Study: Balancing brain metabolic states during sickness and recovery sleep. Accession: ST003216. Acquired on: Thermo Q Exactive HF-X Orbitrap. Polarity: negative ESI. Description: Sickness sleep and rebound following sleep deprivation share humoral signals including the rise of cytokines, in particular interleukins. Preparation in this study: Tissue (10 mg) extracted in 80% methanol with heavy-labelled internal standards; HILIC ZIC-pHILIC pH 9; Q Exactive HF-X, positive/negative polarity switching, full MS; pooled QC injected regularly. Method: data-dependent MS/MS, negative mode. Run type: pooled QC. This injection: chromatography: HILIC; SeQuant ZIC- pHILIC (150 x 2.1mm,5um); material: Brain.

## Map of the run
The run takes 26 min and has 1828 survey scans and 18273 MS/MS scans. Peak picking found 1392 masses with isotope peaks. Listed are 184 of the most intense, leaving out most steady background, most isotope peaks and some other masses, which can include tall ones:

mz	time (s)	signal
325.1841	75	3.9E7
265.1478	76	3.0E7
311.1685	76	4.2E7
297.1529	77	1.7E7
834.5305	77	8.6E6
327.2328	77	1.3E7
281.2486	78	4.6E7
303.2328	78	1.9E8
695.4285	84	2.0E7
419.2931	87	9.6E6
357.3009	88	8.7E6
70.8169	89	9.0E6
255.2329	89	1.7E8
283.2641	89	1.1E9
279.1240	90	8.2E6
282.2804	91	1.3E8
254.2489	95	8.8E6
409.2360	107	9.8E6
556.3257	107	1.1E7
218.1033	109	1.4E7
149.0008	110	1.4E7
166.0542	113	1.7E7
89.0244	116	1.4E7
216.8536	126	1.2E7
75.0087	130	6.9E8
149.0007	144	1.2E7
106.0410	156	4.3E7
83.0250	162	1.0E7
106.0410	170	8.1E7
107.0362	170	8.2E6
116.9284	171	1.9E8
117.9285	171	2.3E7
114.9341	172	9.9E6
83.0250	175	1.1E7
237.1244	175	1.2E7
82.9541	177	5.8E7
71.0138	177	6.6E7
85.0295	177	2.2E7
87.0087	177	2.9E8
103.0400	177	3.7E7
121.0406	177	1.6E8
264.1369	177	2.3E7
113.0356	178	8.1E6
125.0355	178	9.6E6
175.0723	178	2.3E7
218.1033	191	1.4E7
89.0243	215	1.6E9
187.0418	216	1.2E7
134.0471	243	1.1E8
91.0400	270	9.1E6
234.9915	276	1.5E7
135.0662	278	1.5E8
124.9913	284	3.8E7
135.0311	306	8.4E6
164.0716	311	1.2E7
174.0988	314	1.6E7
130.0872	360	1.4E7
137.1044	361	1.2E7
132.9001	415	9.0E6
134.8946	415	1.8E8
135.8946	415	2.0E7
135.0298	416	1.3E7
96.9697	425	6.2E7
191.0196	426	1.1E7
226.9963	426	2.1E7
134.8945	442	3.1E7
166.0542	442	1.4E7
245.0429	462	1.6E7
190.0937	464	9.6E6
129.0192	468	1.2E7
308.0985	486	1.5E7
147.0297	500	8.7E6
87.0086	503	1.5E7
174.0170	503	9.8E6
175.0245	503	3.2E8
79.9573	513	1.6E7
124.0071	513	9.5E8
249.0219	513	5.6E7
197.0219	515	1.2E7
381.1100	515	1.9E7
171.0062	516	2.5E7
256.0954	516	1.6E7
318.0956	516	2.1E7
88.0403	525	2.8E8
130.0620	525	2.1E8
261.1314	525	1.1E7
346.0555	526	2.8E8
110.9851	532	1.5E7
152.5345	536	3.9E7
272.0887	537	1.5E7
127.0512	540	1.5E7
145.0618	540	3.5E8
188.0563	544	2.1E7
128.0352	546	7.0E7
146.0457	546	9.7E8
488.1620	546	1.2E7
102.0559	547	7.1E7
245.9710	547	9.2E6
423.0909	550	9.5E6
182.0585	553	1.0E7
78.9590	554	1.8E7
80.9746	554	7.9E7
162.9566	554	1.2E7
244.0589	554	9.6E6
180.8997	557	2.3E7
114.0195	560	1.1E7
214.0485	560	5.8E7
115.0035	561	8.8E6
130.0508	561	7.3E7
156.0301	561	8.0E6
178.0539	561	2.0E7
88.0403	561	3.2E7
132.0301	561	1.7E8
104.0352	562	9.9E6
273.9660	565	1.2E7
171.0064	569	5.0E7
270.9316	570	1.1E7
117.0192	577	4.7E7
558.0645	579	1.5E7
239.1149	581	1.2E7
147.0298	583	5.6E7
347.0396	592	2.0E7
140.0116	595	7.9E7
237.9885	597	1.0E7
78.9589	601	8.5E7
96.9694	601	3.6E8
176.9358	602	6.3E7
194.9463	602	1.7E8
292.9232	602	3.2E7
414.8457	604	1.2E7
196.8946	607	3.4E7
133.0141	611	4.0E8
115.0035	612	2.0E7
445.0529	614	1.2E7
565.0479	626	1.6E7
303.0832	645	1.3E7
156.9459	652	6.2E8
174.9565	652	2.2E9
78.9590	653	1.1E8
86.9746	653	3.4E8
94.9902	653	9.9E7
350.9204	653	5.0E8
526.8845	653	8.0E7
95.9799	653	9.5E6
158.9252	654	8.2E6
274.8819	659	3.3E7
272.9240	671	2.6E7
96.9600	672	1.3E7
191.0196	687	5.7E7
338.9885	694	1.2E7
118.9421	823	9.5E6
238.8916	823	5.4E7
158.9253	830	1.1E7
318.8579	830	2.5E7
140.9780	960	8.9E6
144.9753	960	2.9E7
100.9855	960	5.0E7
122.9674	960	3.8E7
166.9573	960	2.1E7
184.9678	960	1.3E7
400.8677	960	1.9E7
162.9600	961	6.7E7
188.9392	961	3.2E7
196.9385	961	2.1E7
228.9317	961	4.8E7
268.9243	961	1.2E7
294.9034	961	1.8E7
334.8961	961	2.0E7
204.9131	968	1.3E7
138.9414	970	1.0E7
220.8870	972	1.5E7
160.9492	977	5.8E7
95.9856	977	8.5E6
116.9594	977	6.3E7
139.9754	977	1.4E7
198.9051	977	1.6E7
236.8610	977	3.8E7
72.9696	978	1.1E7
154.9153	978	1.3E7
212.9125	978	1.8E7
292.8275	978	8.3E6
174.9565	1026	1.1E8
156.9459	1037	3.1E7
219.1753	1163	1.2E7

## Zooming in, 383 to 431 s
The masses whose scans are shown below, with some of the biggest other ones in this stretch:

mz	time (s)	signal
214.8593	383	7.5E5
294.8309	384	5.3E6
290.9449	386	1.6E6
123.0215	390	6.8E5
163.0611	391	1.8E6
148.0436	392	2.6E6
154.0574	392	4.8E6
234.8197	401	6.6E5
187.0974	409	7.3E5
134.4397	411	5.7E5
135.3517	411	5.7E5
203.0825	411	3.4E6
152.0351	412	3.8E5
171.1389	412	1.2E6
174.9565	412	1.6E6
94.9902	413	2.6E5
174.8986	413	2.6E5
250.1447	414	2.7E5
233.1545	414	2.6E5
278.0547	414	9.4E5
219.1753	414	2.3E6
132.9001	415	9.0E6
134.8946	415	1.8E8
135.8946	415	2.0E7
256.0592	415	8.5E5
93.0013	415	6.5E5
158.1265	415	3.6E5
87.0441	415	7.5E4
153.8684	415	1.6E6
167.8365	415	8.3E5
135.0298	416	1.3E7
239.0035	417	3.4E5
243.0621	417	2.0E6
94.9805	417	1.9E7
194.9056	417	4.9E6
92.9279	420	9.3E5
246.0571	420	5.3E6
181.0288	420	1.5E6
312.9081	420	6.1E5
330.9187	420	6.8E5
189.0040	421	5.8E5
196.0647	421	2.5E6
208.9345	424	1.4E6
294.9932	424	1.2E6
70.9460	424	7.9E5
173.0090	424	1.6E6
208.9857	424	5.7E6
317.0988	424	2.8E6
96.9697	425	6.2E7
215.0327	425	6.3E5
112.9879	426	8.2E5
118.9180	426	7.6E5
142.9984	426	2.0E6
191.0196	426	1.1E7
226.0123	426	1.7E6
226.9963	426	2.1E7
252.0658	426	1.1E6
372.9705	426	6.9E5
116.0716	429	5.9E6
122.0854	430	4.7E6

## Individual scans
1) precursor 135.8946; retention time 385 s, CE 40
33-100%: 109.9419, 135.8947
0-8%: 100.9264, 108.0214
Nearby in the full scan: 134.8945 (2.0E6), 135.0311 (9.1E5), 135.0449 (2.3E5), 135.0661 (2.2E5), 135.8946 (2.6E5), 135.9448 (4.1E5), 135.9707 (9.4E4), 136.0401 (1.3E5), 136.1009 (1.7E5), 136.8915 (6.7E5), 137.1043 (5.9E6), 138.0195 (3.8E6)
Reads as inorganic or metal-containing ion. Confidence 0.80. The spectrum may be mixed.

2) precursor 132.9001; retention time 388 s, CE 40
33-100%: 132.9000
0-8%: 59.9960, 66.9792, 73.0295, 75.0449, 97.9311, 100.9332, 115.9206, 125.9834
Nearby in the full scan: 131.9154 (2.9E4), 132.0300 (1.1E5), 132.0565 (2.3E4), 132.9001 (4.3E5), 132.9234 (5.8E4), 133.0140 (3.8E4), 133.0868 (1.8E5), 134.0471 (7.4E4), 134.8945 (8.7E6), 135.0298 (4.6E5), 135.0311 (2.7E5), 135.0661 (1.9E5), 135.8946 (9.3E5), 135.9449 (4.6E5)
Reads as inorganic or metal-containing ion. Confidence 0.65.

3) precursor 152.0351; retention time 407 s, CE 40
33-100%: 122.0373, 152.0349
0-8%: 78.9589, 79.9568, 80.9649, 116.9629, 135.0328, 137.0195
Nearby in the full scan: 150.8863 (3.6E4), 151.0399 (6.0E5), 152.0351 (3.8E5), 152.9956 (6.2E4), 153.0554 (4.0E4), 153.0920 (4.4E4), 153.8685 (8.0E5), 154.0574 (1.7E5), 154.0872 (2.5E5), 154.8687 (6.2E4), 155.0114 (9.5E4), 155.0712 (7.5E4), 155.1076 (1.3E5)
Ion formula C7H6NO3-; adduct and structure open. A better scan would help confirm this.

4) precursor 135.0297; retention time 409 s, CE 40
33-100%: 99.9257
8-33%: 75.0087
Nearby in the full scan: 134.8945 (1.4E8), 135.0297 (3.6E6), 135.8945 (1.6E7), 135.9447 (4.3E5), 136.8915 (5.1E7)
Ion formula probably C4H7O5-. The spectrum may be mixed.

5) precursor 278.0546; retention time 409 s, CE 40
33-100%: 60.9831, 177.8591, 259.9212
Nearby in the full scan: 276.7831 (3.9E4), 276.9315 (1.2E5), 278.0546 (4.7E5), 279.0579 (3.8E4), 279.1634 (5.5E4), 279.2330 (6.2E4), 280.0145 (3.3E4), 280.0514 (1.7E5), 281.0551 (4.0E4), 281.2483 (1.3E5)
Ion formula probably C8H13N3O6P-. Much of the strong signal is not assigned to this ion.

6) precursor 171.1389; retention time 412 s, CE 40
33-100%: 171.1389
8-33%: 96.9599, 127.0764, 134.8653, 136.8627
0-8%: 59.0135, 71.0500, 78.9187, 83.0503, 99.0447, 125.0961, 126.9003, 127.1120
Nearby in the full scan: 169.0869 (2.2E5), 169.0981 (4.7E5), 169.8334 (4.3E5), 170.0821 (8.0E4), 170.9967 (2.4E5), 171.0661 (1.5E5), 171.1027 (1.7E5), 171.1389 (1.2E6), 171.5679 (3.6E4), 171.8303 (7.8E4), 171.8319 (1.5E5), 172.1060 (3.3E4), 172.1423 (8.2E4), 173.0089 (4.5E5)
Likely formula C10H20O2 ([M-H]-, ion C10H19O2-).

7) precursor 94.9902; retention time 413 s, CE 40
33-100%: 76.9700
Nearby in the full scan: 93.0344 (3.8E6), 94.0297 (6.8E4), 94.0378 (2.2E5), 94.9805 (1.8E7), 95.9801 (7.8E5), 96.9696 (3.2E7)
Ion formula probably CH4O3P-. Much of the strong signal is not assigned to this ion. The spectrum may be mixed.

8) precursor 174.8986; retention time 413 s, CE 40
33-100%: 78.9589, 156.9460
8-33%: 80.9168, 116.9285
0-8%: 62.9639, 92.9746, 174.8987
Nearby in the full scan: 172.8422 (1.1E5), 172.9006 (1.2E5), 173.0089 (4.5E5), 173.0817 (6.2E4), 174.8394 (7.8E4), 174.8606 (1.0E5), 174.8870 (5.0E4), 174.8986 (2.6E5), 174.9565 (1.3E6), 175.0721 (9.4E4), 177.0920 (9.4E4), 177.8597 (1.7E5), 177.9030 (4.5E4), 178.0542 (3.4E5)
Reads as inorganic or metal-containing ion. Confidence 0.80. The spectrum may be mixed.

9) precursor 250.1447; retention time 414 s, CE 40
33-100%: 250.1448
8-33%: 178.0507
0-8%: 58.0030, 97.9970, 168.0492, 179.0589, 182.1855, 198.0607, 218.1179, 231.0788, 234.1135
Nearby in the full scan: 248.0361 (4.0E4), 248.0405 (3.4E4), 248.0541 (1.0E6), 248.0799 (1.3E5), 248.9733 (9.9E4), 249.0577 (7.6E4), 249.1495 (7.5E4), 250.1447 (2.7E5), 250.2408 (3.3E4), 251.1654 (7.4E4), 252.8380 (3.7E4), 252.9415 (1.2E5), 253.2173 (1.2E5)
Likely formula C14H21NO3 ([M-H]-, ion C14H20NO3-). A better scan would help confirm this. Confidence 0.73.
Structure candidates for C14H21NO3 [M-H]-, most likely first: 0.14 2-nitro-4-(2,4,4-trimethylpentan-2-yl)phenol, CC(C)(C)CC(C)(C)c1ccc(O)c([N+](=O)[O-])c1 | 0.86 something else
Fragment ions: 178.0507 = C9H8NO3- | 179.0589 = C9H9NO3-• | 218.1179 = C13H16NO2- | 234.1135 = C13H16NO3- | 250.1448 = precursor

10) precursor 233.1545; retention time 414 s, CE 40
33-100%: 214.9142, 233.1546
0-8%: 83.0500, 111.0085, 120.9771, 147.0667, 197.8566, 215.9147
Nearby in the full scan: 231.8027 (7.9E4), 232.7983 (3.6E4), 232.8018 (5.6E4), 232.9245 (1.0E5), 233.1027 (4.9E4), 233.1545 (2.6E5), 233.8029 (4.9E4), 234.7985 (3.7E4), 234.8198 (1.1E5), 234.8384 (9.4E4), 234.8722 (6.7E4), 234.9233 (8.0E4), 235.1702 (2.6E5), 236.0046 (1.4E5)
Ion formula probably C15H21O2-.

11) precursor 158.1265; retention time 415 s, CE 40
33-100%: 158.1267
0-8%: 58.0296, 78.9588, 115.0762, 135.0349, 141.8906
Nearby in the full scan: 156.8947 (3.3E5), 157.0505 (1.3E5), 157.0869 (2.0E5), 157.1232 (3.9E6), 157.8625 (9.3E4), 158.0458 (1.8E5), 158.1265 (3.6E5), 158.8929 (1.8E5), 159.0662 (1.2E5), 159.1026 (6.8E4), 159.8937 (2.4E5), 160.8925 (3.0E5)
Ion formula probably C9H17O2-. What was isolated is the M+1 isotope of that ion.

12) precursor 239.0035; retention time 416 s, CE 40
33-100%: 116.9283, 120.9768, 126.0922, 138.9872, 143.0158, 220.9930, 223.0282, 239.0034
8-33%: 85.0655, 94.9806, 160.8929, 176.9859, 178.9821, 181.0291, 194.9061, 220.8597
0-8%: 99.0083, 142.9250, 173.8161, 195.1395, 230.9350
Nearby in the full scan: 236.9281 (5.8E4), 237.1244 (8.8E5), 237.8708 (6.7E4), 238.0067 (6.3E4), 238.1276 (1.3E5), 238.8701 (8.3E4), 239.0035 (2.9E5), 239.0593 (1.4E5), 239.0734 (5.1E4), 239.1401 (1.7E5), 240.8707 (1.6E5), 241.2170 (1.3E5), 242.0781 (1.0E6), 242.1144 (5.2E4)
Neutral losses: H2O to 220.9930. The spectrum may be mixed.

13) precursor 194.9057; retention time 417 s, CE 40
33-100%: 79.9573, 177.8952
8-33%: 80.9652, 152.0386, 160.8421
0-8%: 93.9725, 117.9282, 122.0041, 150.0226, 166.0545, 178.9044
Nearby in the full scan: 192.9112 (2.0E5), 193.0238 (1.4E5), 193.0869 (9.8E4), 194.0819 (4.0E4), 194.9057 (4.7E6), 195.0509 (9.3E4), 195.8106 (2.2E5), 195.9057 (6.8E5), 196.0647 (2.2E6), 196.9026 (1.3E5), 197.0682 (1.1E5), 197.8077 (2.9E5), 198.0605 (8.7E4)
Reads as inorganic or metal-containing ion. Confidence 0.80.

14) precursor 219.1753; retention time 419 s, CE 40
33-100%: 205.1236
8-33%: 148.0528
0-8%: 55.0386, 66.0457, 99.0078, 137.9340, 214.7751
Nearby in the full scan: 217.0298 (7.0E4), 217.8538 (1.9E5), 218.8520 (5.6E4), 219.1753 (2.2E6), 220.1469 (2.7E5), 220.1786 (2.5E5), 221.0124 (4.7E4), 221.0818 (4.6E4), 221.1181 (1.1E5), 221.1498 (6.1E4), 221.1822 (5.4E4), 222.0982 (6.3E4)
Ion formula probably C15H23O-. Much of the strong signal is not assigned to this ion.

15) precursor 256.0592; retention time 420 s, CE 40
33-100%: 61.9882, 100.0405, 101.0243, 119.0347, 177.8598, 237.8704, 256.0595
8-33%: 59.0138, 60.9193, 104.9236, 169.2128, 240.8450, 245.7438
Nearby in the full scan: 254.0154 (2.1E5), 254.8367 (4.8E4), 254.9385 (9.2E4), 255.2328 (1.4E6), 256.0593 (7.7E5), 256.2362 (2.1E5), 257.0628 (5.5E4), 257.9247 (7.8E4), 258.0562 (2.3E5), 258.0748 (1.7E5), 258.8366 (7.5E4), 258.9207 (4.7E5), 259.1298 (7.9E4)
Ion formula probably C8H15ClNO6-.

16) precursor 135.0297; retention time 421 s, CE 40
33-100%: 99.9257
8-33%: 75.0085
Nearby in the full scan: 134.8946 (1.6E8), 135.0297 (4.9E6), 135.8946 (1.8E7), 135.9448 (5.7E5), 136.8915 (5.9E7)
Ion formula probably C4H7O5-. The spectrum may be mixed.

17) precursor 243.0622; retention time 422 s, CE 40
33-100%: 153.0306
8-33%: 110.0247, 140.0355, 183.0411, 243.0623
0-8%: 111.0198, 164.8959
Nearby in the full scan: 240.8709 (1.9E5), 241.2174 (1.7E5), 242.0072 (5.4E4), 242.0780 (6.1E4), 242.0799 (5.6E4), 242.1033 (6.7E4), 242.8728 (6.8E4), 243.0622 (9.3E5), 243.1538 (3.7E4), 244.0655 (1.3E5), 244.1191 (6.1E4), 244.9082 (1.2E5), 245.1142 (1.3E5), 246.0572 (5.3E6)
Level 2: Pseudouridine | C9H12N2O6 | [M-H]- | OCC1OC(c2cnc(O)nc2O)C(O)C1O. Compound class: Nucleosides, nucleotides, and analogues / Nucleoside and nucleotide analogues.
Fragment ions: 110.0247 = C5H4NO2- | 111.0198 = C4H3N2O2- (*c1cnc(O)nc1O) | 140.0355 = C6H6NO3- | 153.0306 = C6H5N2O3- | 183.0411 = C7H7N2O4- | 243.0623 = precursor

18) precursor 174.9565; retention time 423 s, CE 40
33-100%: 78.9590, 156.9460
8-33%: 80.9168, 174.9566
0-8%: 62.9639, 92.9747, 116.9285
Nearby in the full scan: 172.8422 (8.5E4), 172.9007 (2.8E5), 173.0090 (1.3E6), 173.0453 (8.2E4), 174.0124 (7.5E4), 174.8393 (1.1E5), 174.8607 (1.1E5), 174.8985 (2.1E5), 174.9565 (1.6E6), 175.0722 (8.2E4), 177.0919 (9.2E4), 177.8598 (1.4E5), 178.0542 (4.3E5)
Likely formula CH6O6P2 ([M-H]-, ion CH5O6P2-). Confidence 1.00. Class: Organic phosphonic acids and derivatives.
Structure candidates for CH6O6P2 [M-H]-, most likely first: 0.50 Medronic acid, O=P(O)(O)CP(=O)(O)O | 0.05 [hydroxy(hydroxymethyl)phosphoryl]phosphonic acid, O=P(O)(O)P(=O)(O)CO | 0.45 something else
Fragment ions: 78.9590 = O3P- | 92.9747 = CH2O3P- | 156.9460 = CH3O5P2- | 174.9566 = precursor

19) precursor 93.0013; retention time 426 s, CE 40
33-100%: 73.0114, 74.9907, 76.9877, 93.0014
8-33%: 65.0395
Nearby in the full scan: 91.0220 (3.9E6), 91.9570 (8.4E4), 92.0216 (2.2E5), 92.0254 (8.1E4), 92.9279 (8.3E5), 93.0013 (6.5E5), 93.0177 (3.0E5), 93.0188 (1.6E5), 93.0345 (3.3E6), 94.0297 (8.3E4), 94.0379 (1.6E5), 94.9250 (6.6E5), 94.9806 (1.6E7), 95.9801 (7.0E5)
Ion formula probably C2H5O2S-. This ion alone may not settle the call. The spectrum may be mixed.

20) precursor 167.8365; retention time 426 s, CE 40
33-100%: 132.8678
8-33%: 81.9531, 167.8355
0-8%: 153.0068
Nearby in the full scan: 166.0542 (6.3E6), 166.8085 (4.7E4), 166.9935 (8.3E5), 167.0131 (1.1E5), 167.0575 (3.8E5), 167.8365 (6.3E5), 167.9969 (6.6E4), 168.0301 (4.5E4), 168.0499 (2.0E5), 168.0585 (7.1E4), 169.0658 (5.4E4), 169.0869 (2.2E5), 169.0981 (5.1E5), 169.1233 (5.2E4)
Reads as inorganic or metal-containing ion. Confidence 0.80.

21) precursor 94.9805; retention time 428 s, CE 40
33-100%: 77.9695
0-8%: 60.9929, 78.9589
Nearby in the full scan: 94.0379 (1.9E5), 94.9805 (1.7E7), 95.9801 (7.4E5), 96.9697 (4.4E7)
Ion formula probably CH3O3S-. The call may need more than this one scan. Much of the strong signal is not assigned to this ion.

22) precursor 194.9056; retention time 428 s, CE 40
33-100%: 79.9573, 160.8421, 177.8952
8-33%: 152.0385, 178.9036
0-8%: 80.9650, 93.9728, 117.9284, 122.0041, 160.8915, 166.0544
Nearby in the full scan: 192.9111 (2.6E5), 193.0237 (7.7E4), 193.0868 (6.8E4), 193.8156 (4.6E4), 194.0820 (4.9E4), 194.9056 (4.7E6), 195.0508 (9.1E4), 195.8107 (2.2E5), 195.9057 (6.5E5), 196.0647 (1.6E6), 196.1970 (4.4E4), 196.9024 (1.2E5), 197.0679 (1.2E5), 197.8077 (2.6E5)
Reads as inorganic or metal-containing ion. Confidence 0.80.

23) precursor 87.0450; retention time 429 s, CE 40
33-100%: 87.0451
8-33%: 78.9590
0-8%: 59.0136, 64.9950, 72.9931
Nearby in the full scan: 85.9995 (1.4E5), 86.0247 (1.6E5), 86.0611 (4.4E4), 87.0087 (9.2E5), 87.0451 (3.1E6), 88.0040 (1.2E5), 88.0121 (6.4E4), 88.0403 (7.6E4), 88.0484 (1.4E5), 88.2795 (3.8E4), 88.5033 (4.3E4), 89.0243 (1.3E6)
Likely formula C4H8O2 ([M-H]-, ion C4H7O2-).

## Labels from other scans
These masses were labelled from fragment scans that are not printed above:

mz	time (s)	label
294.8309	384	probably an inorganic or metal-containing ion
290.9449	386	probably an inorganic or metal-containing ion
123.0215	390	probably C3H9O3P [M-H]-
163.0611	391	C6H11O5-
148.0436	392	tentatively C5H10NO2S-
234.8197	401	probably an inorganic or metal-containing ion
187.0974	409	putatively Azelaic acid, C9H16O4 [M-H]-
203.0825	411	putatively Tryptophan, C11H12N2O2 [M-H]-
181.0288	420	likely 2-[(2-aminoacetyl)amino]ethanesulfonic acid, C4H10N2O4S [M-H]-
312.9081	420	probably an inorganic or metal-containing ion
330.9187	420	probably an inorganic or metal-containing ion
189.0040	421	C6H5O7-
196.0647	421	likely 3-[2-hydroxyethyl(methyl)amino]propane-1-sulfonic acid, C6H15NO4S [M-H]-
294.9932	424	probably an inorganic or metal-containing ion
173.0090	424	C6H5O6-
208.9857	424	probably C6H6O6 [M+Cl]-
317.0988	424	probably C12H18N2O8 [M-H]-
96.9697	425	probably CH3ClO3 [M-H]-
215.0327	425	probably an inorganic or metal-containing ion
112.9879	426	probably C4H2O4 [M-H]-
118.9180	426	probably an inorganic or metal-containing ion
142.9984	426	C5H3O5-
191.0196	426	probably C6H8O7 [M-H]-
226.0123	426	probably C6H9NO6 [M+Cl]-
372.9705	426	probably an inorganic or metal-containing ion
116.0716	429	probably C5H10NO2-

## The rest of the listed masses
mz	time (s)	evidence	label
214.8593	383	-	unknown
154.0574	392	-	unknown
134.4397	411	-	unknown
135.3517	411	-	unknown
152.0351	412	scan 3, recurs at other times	probably C7H6NO3- (perhaps background, or a peak's tail)
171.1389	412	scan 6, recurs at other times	probably C10H20O2 [M-H]- (perhaps background, or a peak's tail)
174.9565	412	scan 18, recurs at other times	probably CH6O6P2 [M-H]- (perhaps background, or a peak's tail)
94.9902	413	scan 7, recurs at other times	tentatively CH4O3P- (the spectrum may be mixed) (perhaps background, or a peak's tail)
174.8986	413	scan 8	probably an inorganic or metal-containing ion
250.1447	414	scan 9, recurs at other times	probably C14H21NO3 [M-H]- (perhaps background, or a peak's tail)
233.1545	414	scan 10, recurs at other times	tentatively C15H21O2- (perhaps background, or a peak's tail)
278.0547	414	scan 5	tentatively C8H13N3O6P- (the spectrum may be mixed)
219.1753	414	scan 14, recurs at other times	tentatively C15H23O- (the spectrum may be mixed) (perhaps background, or a peak's tail)
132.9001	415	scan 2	probably an inorganic or metal-containing ion
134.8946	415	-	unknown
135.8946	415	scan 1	probably an inorganic or metal-containing ion
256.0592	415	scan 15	tentatively C8H15ClNO6-
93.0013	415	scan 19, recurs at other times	tentatively C2H5O2S- (the spectrum may be mixed) (perhaps background, or a peak's tail)
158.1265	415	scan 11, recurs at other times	perhaps an isotope peak of C9H17O2- (perhaps background, or a peak's tail)
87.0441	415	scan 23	probably C4H8O2 [M-H]-
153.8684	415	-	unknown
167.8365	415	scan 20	probably an inorganic or metal-containing ion
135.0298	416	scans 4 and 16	tentatively C4H7O5- (the spectrum may be mixed)
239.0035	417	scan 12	unknown
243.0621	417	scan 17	putatively Pseudouridine, C9H12N2O6 [M-H]-
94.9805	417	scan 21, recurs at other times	tentatively CH3O3S- (the spectrum may be mixed) (perhaps background, or a peak's tail)
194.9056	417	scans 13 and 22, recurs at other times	probably an inorganic or metal-containing ion (perhaps background, or a peak's tail)
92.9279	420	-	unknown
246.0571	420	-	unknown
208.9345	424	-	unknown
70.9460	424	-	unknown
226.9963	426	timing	probably [M+Cl]- of the molecule that gives 191.0196 (C6H8O7)
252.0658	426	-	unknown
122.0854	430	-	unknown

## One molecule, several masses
- At 426 s, 2 masses probably come from one molecule, C6H8O7: 191.0196 [M-H]- and 226.9963 [M+Cl]-.